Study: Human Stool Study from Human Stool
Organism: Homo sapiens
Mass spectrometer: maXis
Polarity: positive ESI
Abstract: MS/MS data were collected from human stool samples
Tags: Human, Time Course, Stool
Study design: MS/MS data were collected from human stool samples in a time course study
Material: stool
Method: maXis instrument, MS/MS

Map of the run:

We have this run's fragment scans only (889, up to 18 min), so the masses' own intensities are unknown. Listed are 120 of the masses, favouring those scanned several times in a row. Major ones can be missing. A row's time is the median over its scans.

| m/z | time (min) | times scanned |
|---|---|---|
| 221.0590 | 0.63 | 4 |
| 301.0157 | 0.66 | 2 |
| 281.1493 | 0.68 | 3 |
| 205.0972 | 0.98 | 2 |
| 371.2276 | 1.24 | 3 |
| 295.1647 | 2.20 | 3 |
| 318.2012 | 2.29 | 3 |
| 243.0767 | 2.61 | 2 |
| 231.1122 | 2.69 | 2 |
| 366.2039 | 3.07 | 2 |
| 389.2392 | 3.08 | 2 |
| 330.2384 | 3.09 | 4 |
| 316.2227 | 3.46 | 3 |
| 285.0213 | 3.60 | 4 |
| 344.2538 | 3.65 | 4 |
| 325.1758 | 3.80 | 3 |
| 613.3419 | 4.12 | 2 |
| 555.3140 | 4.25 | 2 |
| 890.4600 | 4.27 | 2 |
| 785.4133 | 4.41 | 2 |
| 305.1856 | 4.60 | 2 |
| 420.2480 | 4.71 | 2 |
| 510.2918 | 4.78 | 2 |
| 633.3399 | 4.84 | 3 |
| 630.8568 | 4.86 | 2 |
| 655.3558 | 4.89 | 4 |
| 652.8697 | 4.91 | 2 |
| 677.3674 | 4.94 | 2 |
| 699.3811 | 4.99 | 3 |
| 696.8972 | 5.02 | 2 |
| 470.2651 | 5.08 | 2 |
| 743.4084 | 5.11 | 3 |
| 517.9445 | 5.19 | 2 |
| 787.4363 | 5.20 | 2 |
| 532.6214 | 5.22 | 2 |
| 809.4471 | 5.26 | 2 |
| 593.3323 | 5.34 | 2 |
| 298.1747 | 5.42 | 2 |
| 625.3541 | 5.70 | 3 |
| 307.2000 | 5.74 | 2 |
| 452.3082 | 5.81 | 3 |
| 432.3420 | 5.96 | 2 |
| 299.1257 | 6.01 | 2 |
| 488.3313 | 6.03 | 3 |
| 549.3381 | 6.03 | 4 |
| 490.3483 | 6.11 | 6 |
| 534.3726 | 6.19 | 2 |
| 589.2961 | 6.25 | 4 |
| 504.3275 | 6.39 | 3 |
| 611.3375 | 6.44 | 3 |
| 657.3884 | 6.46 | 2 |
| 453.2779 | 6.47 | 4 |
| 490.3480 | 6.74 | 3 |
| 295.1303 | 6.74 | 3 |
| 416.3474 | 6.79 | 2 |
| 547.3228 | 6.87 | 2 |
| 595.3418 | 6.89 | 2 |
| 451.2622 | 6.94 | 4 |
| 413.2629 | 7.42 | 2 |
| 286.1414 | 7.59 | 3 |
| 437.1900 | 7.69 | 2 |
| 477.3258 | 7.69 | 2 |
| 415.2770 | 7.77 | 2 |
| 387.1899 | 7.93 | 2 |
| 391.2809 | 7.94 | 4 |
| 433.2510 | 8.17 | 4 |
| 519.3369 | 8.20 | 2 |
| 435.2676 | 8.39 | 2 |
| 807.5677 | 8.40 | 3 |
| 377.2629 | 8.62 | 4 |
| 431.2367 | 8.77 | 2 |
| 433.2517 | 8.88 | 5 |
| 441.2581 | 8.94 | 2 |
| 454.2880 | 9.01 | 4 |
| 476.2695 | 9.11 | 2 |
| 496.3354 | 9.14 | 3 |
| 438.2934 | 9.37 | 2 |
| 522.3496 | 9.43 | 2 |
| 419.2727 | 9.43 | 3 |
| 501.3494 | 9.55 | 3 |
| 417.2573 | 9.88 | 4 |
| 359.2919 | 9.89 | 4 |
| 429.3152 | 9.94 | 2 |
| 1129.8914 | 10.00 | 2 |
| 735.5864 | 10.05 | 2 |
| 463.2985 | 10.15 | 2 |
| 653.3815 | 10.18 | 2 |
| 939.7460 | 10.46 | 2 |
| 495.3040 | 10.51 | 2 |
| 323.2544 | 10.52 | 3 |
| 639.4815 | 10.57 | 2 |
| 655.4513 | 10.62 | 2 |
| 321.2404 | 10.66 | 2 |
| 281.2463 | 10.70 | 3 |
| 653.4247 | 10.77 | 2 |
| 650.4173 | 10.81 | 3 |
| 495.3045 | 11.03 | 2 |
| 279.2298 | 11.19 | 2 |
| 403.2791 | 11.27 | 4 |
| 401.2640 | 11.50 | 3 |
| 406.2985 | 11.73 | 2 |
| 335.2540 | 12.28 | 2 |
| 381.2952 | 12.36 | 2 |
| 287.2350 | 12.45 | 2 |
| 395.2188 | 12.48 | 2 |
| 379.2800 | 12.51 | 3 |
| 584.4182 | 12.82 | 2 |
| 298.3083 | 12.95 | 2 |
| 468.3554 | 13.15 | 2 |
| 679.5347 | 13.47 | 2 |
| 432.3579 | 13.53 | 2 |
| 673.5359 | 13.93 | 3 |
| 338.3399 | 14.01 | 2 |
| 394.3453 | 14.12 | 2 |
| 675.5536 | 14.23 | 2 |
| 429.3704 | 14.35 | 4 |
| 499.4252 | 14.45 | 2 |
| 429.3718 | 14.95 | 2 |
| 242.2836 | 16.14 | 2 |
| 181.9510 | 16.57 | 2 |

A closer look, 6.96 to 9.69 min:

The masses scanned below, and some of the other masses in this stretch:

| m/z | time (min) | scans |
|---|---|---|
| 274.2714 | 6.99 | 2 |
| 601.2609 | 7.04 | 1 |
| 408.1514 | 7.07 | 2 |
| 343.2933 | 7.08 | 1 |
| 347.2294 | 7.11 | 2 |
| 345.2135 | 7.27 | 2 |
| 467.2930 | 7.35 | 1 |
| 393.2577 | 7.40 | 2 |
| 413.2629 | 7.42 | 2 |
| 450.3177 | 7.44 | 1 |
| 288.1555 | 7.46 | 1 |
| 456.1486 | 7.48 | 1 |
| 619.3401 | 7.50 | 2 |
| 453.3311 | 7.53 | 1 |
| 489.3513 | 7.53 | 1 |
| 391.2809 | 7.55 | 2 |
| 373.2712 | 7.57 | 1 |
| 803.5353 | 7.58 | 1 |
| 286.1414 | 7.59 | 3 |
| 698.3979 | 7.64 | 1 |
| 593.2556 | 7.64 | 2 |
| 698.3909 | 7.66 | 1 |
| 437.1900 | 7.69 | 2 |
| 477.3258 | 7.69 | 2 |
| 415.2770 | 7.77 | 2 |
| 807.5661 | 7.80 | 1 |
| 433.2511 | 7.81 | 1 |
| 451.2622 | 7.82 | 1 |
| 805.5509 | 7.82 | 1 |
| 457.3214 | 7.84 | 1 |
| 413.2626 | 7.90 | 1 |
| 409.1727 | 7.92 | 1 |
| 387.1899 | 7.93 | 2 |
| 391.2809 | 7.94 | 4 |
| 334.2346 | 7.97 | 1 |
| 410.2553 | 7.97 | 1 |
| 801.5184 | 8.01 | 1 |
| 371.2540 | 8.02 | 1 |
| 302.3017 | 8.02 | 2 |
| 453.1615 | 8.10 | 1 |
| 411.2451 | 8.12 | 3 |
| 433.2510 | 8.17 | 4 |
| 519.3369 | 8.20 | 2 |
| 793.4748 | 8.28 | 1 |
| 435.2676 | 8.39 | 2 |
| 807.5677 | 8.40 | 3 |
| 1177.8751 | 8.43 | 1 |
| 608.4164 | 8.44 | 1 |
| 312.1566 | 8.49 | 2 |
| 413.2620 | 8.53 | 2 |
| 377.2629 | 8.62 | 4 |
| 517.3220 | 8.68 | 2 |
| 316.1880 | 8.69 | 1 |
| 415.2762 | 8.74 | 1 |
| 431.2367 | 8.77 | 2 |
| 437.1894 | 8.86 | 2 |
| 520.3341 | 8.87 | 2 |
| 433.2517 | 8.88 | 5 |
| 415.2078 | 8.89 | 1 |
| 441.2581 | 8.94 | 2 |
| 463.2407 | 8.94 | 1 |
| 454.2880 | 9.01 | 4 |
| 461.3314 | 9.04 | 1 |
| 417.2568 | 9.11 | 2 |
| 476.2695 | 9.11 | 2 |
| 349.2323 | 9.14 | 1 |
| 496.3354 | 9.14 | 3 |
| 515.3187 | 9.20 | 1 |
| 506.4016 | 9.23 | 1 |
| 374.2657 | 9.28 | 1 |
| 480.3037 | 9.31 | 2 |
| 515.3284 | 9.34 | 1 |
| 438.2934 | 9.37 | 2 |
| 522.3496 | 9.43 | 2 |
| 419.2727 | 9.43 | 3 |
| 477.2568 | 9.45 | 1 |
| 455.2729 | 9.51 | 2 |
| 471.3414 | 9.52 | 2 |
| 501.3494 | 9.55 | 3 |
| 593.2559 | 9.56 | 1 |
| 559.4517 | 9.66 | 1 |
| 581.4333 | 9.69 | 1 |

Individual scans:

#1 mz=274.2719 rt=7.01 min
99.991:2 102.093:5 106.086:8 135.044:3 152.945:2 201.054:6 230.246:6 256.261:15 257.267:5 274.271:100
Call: Ion formula probably C16H36NO2+. (p = 0.66).
Peak formulas, by exact mass: 102.093 C5H12NO+ (C11H24O lost); 106.086 C4H12NO2+ (C12H24 lost); 230.246 C14H32NO+ (C2H4O lost); 256.261 C16H34NO+ (H2O lost); 274.271 C16H36NO2+ precursor
Candidates for C16H32O2 [M+NH4]+, with the chance of each: Palmitic acid, CCCCCCCCCCCCCCCC(=O)O: 0.13; other: 0.87

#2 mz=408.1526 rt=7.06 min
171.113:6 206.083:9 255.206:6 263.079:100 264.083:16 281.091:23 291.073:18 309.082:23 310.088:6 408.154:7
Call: Likely formula C22H21N3O5 ([M+H]+, ion C22H22N3O5+). A better scan would help confirm this. (p = 0.75).
Peak formulas, by exact mass: 171.113 C8H15N2O2+; 263.079 C16H11N2O2+ (C6H11NO3 lost); 281.091 C16H13N2O3+ (C6H9NO2 lost); 291.073 C17H11N2O3+ (C5H11NO2 lost); 309.082 C17H13N2O4+ (C5H9NO lost); 408.154 C22H22N3O5+ precursor
Candidates for C22H21N3O5 [M+H]+, with the chance of each: CC(C)C(NC(=O)c1cc2c([nH]c3ccccc32)c(-c2ccc(CO)o2)n1)C(=O)O (in silico): 0.16; other: 0.84

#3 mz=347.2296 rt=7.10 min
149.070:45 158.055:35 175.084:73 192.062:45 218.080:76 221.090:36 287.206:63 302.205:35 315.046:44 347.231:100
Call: Ion formula probably C20H31N2O3+. A better scan would help confirm this. (p = 0.67).
Peak formulas, by exact mass: 149.070 C8H9N2O+ (C12H22O2 lost); 175.084 C10H11N2O+ (C10H20O2 lost); 192.062 C10H10NO3+ (C10H21N lost); 218.080 C12H12NO3+ (C8H19N lost); 221.090 C11H13N2O3+ (C9H18 lost); 347.231 C20H31N2O3+ precursor

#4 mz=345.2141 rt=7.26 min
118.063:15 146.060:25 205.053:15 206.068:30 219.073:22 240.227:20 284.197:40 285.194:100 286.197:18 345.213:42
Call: Ion formula probably C20H29N2O3+. A better scan would help confirm this. (p = 0.71).
Peak formulas, by exact mass: 146.060 C9H8NO+ (C11H21NO2 lost); 284.197 C19H26NO+ (CH3NO2 lost); 285.194 C18H25N2O+ (C2H4O2 lost); 345.213 C20H29N2O3+ precursor

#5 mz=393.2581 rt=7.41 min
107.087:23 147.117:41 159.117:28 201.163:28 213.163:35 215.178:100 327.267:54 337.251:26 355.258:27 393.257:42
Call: Ion formula probably C23H37O5+. A better scan would help confirm this. (p = 0.69).
Peak formulas, by exact mass: 147.117 C11H15+; 159.117 C12H15+; 201.163 C15H21+ (C8H16O5 lost); 213.163 C16H21+ (C7H16O5 lost); 215.178 C16H23+ (C7H14O5 lost); 393.257 C23H37O5+ precursor

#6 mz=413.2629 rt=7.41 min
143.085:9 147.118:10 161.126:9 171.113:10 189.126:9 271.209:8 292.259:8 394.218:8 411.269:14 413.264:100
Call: Ion formula probably C24H38NaO4+. A better scan would help confirm this.

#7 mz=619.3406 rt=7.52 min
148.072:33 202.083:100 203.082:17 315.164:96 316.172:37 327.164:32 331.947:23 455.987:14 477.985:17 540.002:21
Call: Tentatively Stercobilinogen, CCC1C(=O)NC(Cc2[nH]c(Cc3[nH]c(CC4NC(=O)C(C)C4CC)c(C)c3CCC(=O)O)c(CCC(=O)O)c2C)C1C (C33H48N4O6, [M+Na]+). A better scan would help confirm this. (p = 0.65).
Candidates for C33H48N4O6 [M+Na]+, with the chance of each: Stercobilinogen, CCC1C(=O)NC(Cc2[nH]c(Cc3[nH]c(CC4NC(=O)C(C)C4CC)c(C)c3CCC(=O)O)c(CCC(=O)O)c2C)C1C: 0.65; other: 0.35

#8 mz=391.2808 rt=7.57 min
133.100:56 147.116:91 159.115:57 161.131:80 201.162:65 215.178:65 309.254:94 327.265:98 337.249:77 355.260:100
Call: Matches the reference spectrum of 12-Ketolithocholic acid. Formula C24H38O4, ion [M+H]+, structure CC(CCC(=O)O)C1CCC2C3CCC4CC(O)CCC4(C)C3CC(=O)C12C.
Peak formulas, by exact mass: 133.100 C10H13+; 147.116 C11H15+; 159.115 C12H15+; 161.131 C12H17+; 201.162 C15H21+ (C9H18O4 lost); 215.178 C16H23+ (C8H16O4 lost); 309.254 C23H33+; 327.265 C23H35O+ (CH2O2 + H2O lost); 337.249 C24H33O+ (3 H2O lost); 355.260 C24H35O2+ (2 H2O lost)

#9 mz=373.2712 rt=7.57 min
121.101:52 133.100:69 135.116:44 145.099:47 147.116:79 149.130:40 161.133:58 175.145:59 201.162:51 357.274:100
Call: Elutes with scan 8, and together they fit one molecule, C24H38O4, as [M+H]+ there and [M+H-H2O]+ here. That would make the ion C24H37O3+.
Peak formulas, by exact mass: 121.101 C9H13+; 133.100 C10H13+; 135.116 C10H15+; 145.099 C11H13+; 147.116 C11H15+; 161.133 C12H17+; 201.162 C15H21+ (C9H16O3 lost)

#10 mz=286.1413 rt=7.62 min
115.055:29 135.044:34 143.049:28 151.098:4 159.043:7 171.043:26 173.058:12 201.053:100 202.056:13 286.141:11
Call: Neutral formula C17H19NO3 ([M+H]+); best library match Piperine, SMILES O=C(C=CC=Cc1ccc2c(c1)OCO2)N1CCCCC1. Isomers are not excluded.
Peak formulas, by exact mass: 115.055 C9H7+ (C8H13NO3 lost); 135.044 C8H7O2+ (C9H13NO lost); 143.049 C10H7O+ (C7H13NO2 lost); 159.043 C10H7O2+ (C7H13NO lost); 171.043 C11H7O2+ (C6H13NO lost); 173.058 C11H9O2+ (*C=CC=Cc1ccc2c(c1)OCO2); 201.053 C12H9O3+ (*C(=O)C=CC=Cc1ccc2c(c1)OCO2); 286.141 C17H20NO3+ precursor

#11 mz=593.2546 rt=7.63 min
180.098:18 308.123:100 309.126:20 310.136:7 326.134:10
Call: Elutes with scan 10, and together they fit one molecule, C17H19NO3, as [M+H]+ there and [2M+Na]+ here. That would make the ion C34H38N2NaO6+.
Peak formulas, by exact mass: 180.098 C8H15NNaO2+; 308.123 C17H19NNaO3+

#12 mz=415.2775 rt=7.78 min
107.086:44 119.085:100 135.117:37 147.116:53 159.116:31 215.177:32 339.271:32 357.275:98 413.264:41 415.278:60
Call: Likely formula C24H40O4 ([M+Na]+, ion C24H40NaO4+). A better scan would help confirm this. (p = 0.92).
Peak formulas, by exact mass: 107.086 C8H11+; 119.085 C9H11+; 135.117 C10H15+; 147.116 C11H15+; 159.116 C12H15+; 415.278 C24H40NaO4+ precursor
Candidates for C24H40O4 [M+Na]+, with the chance of each: Deoxycholic acid, CC(CCC(=O)O)C1CCC2C3CCC4CC(O)CCC4(C)C3CC(O)C12C: 0.23; 1beta,3alpha-Dihydroxy-5beta-cholan-24-oic Acid, CC(CCC(=O)O)C1CCC2C3CCC4CC(O)CC(O)C4(C)C3CCC12C: 0.09; CC(CCC(=O)O)C1CCC2C3CCC4CC(O)CCC4(C)C3C(O)CC12C: 0.07; 3beta,4beta-Dihydroxy-5beta-cholan-24-oic acid, CC(CCC(=O)O)C1CCC2C3CCC4C(O)C(O)CCC4(C)C3CCC12C: 0.07; ChenoDeoxyCholic acid, CC(CCC(=O)O)C1CCC2C3C(O)CC4CC(O)CCC4(C)C3CCC12C: 0.06; other: 0.48

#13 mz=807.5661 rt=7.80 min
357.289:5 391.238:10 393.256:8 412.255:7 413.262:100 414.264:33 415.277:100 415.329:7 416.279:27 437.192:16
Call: Elutes with scan 12, and the two masses fit one molecule, C24H40O4, as [M+Na]+ there and [2M+Na]+ here. So this ion is probably C48H80NaO8+.
Peak formulas, by exact mass: 413.262 C24H38NaO4+; 415.277 C24H40NaO4+

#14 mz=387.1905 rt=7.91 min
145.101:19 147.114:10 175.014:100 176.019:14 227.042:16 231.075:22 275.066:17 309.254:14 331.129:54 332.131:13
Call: Ion formula probably C19H32O6P+. (p = 0.66).
Peak formulas, by exact mass: 145.101 C11H13+; 175.014 C6H8O4P+; 231.075 C10H16O4P+ (C9H16O2 lost); 275.066 C11H16O6P+ (C8H16 lost); 331.129 C15H24O6P+ (C4H8 lost)
Candidates for C19H31O6P [M+H]+, with the chance of each: CC(C)(C)c1ccc(OP2(=O)OCC(CO)(CO)CO2)c(C(C)(C)C)c1 (in silico): 0.18; other: 0.82

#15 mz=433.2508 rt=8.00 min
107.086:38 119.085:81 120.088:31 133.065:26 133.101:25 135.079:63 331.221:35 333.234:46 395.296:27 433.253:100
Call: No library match. Candidate ion formulas, none certain: C24H37N2O3S+ 0.09. Fragments with one fitting formula: 107.086 C8H11+.

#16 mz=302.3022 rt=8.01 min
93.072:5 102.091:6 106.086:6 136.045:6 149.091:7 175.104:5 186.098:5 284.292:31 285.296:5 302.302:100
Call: Ion formula probably C18H40NO2+.

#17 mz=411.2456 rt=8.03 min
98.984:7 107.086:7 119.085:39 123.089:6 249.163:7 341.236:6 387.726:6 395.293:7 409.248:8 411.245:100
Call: Ion formula probably C24H36NaO4+. Another ion of the same compound would help confirm this.

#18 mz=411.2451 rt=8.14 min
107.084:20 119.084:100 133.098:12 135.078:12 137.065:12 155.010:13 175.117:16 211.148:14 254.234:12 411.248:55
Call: Ion formula probably C24H36NaO4+. Another ion of the same compound would help confirm this. (p = 0.83).
Peak formulas, by exact mass: 211.148 C16H19+; 411.248 C24H36NaO4+ precursor

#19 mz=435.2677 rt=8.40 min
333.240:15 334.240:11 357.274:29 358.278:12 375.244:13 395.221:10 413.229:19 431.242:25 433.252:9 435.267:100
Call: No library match. No confident formula. Losses from the precursor: C2H4O2 to 375.244.

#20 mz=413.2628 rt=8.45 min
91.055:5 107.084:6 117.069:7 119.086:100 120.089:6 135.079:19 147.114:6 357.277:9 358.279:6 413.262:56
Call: Likely formula C24H38O4 ([M+Na]+, ion C24H38NaO4+). (p = 0.73).
Peak formulas, by exact mass: 91.055 C7H7+; 119.086 C9H11+; 413.262 C24H38NaO4+ precursor
Candidates for C24H38O4 [M+Na]+, with the chance of each: CC(CCC(=O)O)C1CCC2C3CC(=O)C4CC(O)CCC4(C)C3CCC12C: 0.25; 7alpha-hydroxy-3-oxo-5beta-cholan-24-oate, CC(CCC(=O)O)C1CCC2C3C(O)CC4CC(=O)CCC4(C)C3CCC12C: 0.14; 12alpha-hydroxy-3-oxo-5beta-cholan-24-oate, CC(CCC(=O)O)C1CCC2C3CCC4CC(=O)CCC4(C)C3CC(O)C12C: 0.14; other: 0.47

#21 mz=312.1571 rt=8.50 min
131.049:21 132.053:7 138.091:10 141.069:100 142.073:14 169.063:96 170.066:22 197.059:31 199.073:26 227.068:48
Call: Tentatively Piperettine, O=C(C=CC=CC=Cc1ccc2c(c1)OCO2)N1CCCCC1 (C19H21NO3, [M+H]+). A better scan would help confirm this. (p = 0.51).
Peak formulas, by exact mass: 131.049 C9H7O+ (C10H15NO2 lost); 138.091 C8H12NO+ (C11H10O2 lost); 141.069 C11H9+ (C8H13NO3 lost); 169.063 C12H9O+ (C7H13NO2 lost); 197.059 C13H9O2+ (C6H13NO lost); 199.073 C13H11O2+ (C6H11NO lost); 227.068 C14H11O3+ (C5H11N lost)
Candidates for C19H21NO3 [M+H]+, with the chance of each: Piperettine, O=C(C=CC=CC=Cc1ccc2c(c1)OCO2)N1CCCCC1: 0.51; other: 0.49

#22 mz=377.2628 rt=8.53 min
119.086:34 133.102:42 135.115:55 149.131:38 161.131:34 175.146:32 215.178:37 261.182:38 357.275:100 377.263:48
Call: Ion formula probably C23H37O4+. (p = 0.79).
Peak formulas, by exact mass: 119.086 C9H11+; 133.102 C10H13+; 135.115 C10H15+; 149.131 C11H17+; 161.131 C12H17+; 175.146 C13H19+; 215.178 C16H23+ (C7H14O4 lost); 261.182 C17H25O2+ (C6H12O2 lost); 377.263 C23H37O4+ precursor

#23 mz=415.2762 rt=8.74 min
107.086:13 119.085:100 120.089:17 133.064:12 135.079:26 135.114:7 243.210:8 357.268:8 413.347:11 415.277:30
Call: The ion is C24H40NaO4+. A better scan would help confirm this. (p = 0.92).
Peak formulas, by exact mass: 107.086 C8H11+; 119.085 C9H11+; 133.064 C9H9O+; 415.277 C24H40NaO4+ precursor
Candidates for C24H40O4 [M+Na]+, with the chance of each: Deoxycholic acid, CC(CCC(=O)O)C1CCC2C3CCC4CC(O)CCC4(C)C3CC(O)C12C: 0.09; ChenoDeoxyCholic acid, CC(CCC(=O)O)C1CCC2C3C(O)CC4CC(O)CCC4(C)C3CCC12C: 0.06; other: 0.85

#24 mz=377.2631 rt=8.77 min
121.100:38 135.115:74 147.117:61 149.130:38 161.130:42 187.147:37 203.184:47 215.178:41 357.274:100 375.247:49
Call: Ion formula probably C23H37O4+.

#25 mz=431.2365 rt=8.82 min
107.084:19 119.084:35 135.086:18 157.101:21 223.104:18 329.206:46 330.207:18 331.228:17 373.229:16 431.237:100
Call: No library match. No confident formula.

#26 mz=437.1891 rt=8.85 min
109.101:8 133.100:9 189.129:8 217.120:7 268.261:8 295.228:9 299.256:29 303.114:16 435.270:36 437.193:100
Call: Ion formula probably C24H30NaO6+. Another ion of the same compound would help confirm this.

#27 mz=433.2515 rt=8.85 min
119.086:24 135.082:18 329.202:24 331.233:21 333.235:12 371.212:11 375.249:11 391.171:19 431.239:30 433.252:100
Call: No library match. No confident formula.

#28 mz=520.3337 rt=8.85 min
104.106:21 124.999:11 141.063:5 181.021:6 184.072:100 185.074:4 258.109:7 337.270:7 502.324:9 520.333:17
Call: Tentatively the lipid LPC 18:2 (C26H50NO7P, [M+H]+). (p = 0.62).
Peak formulas, by exact mass: 104.106 C5H14NO+; 124.999 C2H6O4P+; 184.072 C5H15NO4P+; 337.270 C21H37O3+ (C5H14NO4P lost); 502.324 C26H49NO6P+ (H2O lost)

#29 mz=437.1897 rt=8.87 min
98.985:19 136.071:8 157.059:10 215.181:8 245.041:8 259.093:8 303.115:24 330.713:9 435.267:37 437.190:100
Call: Ion formula probably C24H30NaO6+. Another ion of the same compound would help confirm this.

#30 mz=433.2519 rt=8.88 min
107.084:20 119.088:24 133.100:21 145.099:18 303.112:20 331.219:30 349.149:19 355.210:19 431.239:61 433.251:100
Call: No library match. Candidate ion formulas, none certain: C24H37N2O3S+ 0.09.

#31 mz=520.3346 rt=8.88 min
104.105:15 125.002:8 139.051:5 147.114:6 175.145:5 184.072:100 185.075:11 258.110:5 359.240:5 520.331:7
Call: Tentatively the lipid LPC 18:2 (C26H50NO7P, [M+H]+). A better scan would help confirm this. (p = 0.53).
Peak formulas, by exact mass: 104.105 C5H14NO+; 139.051 C4H12O3P+; 175.145 C13H19+; 184.072 C5H15NO4P+

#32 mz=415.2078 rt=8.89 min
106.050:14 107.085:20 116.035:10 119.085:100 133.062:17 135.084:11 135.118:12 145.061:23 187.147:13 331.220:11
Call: Likely formula C24H30O6 ([M+H]+, ion C24H31O6+). A better scan would help confirm this. (p = 0.73).
Peak formulas, by exact mass: 107.085 C8H11+; 119.085 C9H11+; 187.147 C14H19+

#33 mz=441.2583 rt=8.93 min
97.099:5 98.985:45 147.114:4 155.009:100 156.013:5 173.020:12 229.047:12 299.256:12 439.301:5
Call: Ion formula probably C20H42O8P+. (p = 0.57).
Peak formulas, by exact mass: 97.099 C7H13+; 98.985 H4O4P+; 155.009 C3H8O5P+; 173.020 C3H10O6P+; 299.256 C18H35O3+ (C2H7O5P lost)

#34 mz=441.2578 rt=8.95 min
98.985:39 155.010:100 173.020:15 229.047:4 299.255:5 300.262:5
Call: Ion formula probably C20H42O8P+. (p = 0.57).
Peak formulas, by exact mass: 98.985 H4O4P+; 155.010 C3H8O5P+; 173.020 C3H10O6P+; 299.255 C18H35O3+ (C2H7O5P lost)

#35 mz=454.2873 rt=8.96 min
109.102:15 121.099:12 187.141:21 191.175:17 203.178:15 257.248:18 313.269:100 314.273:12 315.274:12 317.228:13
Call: Likely formula C21H44NO7P ([M+H]+, ion C21H45NO7P+). A better scan would help confirm this. (p = 0.72).
Peak formulas, by exact mass: 109.102 C8H13+; 203.178 C15H23+; 257.248 C16H33O2+ (C5H12NO5P lost); 313.269 C19H37O3+ (C2H8NO4P lost)

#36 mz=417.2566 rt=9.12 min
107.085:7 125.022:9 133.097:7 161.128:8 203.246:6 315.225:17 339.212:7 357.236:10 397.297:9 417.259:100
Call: Ion formula probably C23H38NaO5+. A better scan would help confirm this.

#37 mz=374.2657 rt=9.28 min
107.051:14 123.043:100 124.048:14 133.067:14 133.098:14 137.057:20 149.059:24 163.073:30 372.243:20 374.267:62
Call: Likely formula C23H35NO3 ([M+H]+, ion C23H36NO3+). A better scan would help confirm this. (p = 0.89).
Peak formulas, by exact mass: 123.043 C7H7O2+; 137.057 C8H9O2+; 149.059 C9H9O2+; 374.267 C23H36NO3+ precursor
Candidates for C23H35NO3 [M+H]+, with the chance of each: CC(C)CNC(=O)C=CC=CCCCCCCCCc1ccc(O)c(O)c1 (in silico): 0.18; other: 0.82

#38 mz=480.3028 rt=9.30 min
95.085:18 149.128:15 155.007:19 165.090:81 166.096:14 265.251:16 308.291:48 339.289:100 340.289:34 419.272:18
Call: Tentatively the lipid LPE 18:1 (C23H46NO7P, [M+H]+). A better scan would help confirm this. (p = 0.67).
Peak formulas, by exact mass: 95.085 C7H11+; 165.090 C10H13O2+; 265.251 C18H33O+; 308.291 C20H38NO+ (C3H9O6P lost); 339.289 C21H39O3+ (C2H8NO4P lost)

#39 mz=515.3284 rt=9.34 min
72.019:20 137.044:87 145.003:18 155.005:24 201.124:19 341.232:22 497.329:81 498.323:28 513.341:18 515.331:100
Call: Ion formula probably C29H48NaO6+. A better scan would help confirm this.

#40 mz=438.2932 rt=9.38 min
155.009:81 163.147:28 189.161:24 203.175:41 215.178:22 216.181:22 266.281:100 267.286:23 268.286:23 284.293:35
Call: Tentatively the lipid LPE O-16:1 (C21H44NO6P, [M+H]+). A better scan would help confirm this. (p = 0.65).
Peak formulas, by exact mass: 155.009 C3H8O5P+; 163.147 C12H19+; 189.161 C14H21+; 215.178 C16H23+; 266.281 C18H36N+ (C3H9O6P lost); 284.293 C18H38NO+ (C3H7O5P lost)

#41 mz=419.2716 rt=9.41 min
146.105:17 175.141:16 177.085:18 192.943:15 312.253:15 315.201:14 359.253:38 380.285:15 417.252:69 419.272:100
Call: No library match. No confident formula. Losses from the precursor: C2H4O2 to 359.253.

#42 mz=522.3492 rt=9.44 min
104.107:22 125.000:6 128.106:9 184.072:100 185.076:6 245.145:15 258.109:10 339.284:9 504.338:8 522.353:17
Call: The ion is C26H53NO7P+. (p = 0.97). Likely class: Glycerophospholipids. A better scan would help confirm this.
Peak formulas, by exact mass: 104.107 C5H14NO+; 125.000 C2H6O4P+; 128.106 C7H14NO+; 184.072 C5H15NO4P+; 504.338 C26H51NO6P+ (H2O lost); 522.353 C26H53NO7P+ precursor

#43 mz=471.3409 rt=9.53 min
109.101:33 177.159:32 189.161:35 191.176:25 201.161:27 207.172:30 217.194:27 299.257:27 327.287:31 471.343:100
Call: Ion formula probably C30H47O4+. A better scan would help confirm this.

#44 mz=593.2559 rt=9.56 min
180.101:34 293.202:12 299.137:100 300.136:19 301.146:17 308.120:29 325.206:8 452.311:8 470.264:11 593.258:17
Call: Ion formula probably C34H38N2NaO6+. Another ion of the same compound would help confirm this. (p = 0.58).
Peak formulas, by exact mass: 180.101 C10H14NO2+; 293.202 C20H25N2+; 593.258 C34H38N2NaO6+ precursor

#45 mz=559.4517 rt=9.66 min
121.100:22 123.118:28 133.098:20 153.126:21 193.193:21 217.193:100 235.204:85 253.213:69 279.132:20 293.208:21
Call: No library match. No confident formula. Fragments with one fitting formula: 123.118 C9H15+.

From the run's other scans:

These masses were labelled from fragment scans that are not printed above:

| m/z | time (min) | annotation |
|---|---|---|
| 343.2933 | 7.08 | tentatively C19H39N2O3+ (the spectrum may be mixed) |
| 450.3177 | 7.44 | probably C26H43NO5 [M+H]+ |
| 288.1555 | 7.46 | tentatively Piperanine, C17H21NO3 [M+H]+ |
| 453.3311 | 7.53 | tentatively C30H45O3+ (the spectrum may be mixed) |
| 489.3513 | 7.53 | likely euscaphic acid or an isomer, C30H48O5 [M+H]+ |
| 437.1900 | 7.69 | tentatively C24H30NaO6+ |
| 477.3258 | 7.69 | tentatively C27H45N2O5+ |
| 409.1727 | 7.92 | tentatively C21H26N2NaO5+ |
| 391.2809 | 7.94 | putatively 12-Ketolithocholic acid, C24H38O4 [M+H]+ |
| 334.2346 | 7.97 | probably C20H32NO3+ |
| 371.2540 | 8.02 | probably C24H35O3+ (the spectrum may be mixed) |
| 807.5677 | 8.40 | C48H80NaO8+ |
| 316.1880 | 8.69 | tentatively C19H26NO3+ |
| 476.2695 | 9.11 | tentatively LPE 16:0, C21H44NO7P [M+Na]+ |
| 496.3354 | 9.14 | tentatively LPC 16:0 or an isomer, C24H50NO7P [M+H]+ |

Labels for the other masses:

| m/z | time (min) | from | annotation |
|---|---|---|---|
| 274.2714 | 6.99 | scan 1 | tentatively C16H36NO2+ |
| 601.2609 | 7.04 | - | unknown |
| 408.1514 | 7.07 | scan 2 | probably C22H21N3O5 [M+H]+ |
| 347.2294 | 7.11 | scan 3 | tentatively C20H31N2O3+ |
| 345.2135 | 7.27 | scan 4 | tentatively C20H29N2O3+ |
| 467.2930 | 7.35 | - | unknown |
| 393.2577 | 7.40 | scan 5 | tentatively C23H37O5+ |
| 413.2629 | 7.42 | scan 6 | tentatively C24H38NaO4+ |
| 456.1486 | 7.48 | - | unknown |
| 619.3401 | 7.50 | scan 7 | tentatively Stercobilinogen, C33H48N4O6 [M+Na]+ |
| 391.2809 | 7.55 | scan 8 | putatively 12-Ketolithocholic acid, C24H38O4 [M+H]+ |
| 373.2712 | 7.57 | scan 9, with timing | probably [M+H-H2O]+ of the molecule that gives 391.2809 (putatively 12-Ketolithocholic acid) |
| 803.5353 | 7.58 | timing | probably [2M+Na]+ of the molecule that gives 391.2809 (putatively 12-Ketolithocholic acid) |
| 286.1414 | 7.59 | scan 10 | putatively Piperine, C17H19NO3 [M+H]+ |
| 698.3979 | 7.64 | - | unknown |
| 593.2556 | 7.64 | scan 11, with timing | probably [2M+Na]+ of the molecule that gives 286.1414 (putatively Piperine) |
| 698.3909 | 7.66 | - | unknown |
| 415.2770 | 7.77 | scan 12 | probably C24H40O4 [M+Na]+ |
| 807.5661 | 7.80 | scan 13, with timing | probably [2M+Na]+ of the molecule that gives 415.2770 (C24H40O4) |
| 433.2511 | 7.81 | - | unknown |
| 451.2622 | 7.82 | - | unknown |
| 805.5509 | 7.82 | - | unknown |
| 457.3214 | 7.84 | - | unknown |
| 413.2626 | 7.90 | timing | probably [M+Na]+ of the molecule that gives 391.2809 (putatively 12-Ketolithocholic acid) |
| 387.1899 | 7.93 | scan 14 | tentatively C19H32O6P+ |
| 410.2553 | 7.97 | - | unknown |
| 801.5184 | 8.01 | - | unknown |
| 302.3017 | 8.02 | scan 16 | tentatively C18H40NO2+ |
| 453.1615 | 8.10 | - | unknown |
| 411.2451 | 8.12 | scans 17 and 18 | tentatively C24H36NaO4+ |
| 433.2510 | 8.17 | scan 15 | unknown |
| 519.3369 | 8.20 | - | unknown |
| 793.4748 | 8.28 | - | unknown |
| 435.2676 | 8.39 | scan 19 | unknown |
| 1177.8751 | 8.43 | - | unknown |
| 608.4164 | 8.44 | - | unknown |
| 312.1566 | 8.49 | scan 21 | tentatively Piperettine, C19H21NO3 [M+H]+ |
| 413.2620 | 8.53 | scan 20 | probably C24H38O4 [M+Na]+ |
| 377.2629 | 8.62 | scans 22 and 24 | tentatively C23H37O4+ |
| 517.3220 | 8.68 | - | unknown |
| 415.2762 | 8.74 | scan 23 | probably C24H40NaO4+ |
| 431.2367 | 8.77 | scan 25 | unknown |
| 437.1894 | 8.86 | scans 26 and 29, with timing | probably [M+Na]+ of the molecule that gives 415.2078 (C24H30O6) |
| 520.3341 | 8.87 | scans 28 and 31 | tentatively LPC 18:2, C26H50NO7P [M+H]+ |
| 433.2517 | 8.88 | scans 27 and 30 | unknown |
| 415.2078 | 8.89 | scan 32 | probably C24H30O6 [M+H]+ |
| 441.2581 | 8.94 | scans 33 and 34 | tentatively C20H42O8P+ |
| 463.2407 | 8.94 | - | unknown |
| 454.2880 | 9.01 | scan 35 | probably C21H44NO7P [M+H]+ |
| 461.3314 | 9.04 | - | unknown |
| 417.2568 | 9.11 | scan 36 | tentatively C23H38NaO5+ |
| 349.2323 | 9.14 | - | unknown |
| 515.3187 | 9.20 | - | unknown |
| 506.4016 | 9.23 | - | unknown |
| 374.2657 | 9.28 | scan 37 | probably C23H35NO3 [M+H]+ |
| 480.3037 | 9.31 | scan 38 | tentatively LPE 18:1, C23H46NO7P [M+H]+ |
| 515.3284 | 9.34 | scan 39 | tentatively C29H48NaO6+ |
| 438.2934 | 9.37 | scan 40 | tentatively LPE O-16:1, C21H44NO6P [M+H]+ |
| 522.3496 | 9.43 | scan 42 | probably C26H53NO7P+ |
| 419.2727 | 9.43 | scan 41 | unknown |
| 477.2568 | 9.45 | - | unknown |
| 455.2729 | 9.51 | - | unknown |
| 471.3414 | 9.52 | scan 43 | tentatively C30H47O4+ |
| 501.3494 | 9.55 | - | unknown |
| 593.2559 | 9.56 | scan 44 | tentatively C34H38N2NaO6+ |
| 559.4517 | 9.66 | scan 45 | unknown |
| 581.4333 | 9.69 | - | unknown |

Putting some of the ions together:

- At 7.55 min, 3 masses probably come from one molecule, putatively 12-Ketolithocholic acid (C24H38O4): 391.2809 [M+H]+, 373.2712 [M+H-H2O]+ and 803.5353 [2M+Na]+.
- At 7.59 min, 2 masses probably come from one molecule, putatively Piperine (C17H19NO3): 286.1414 [M+H]+ and 593.2556 [2M+Na]+.
- At 7.77 min, 2 masses probably come from one molecule, C24H40O4: 415.2770 [M+Na]+ and 807.5661 [2M+Na]+.
- At 7.94 min, 2 masses probably come from one molecule, putatively 12-Ketolithocholic acid (C24H38O4): 391.2809 [M+H]+ and 413.2626 [M+Na]+.
- At 8.89 min, 2 masses probably come from one molecule, C24H30O6: 415.2078 [M+H]+ and 437.1894 [M+Na]+.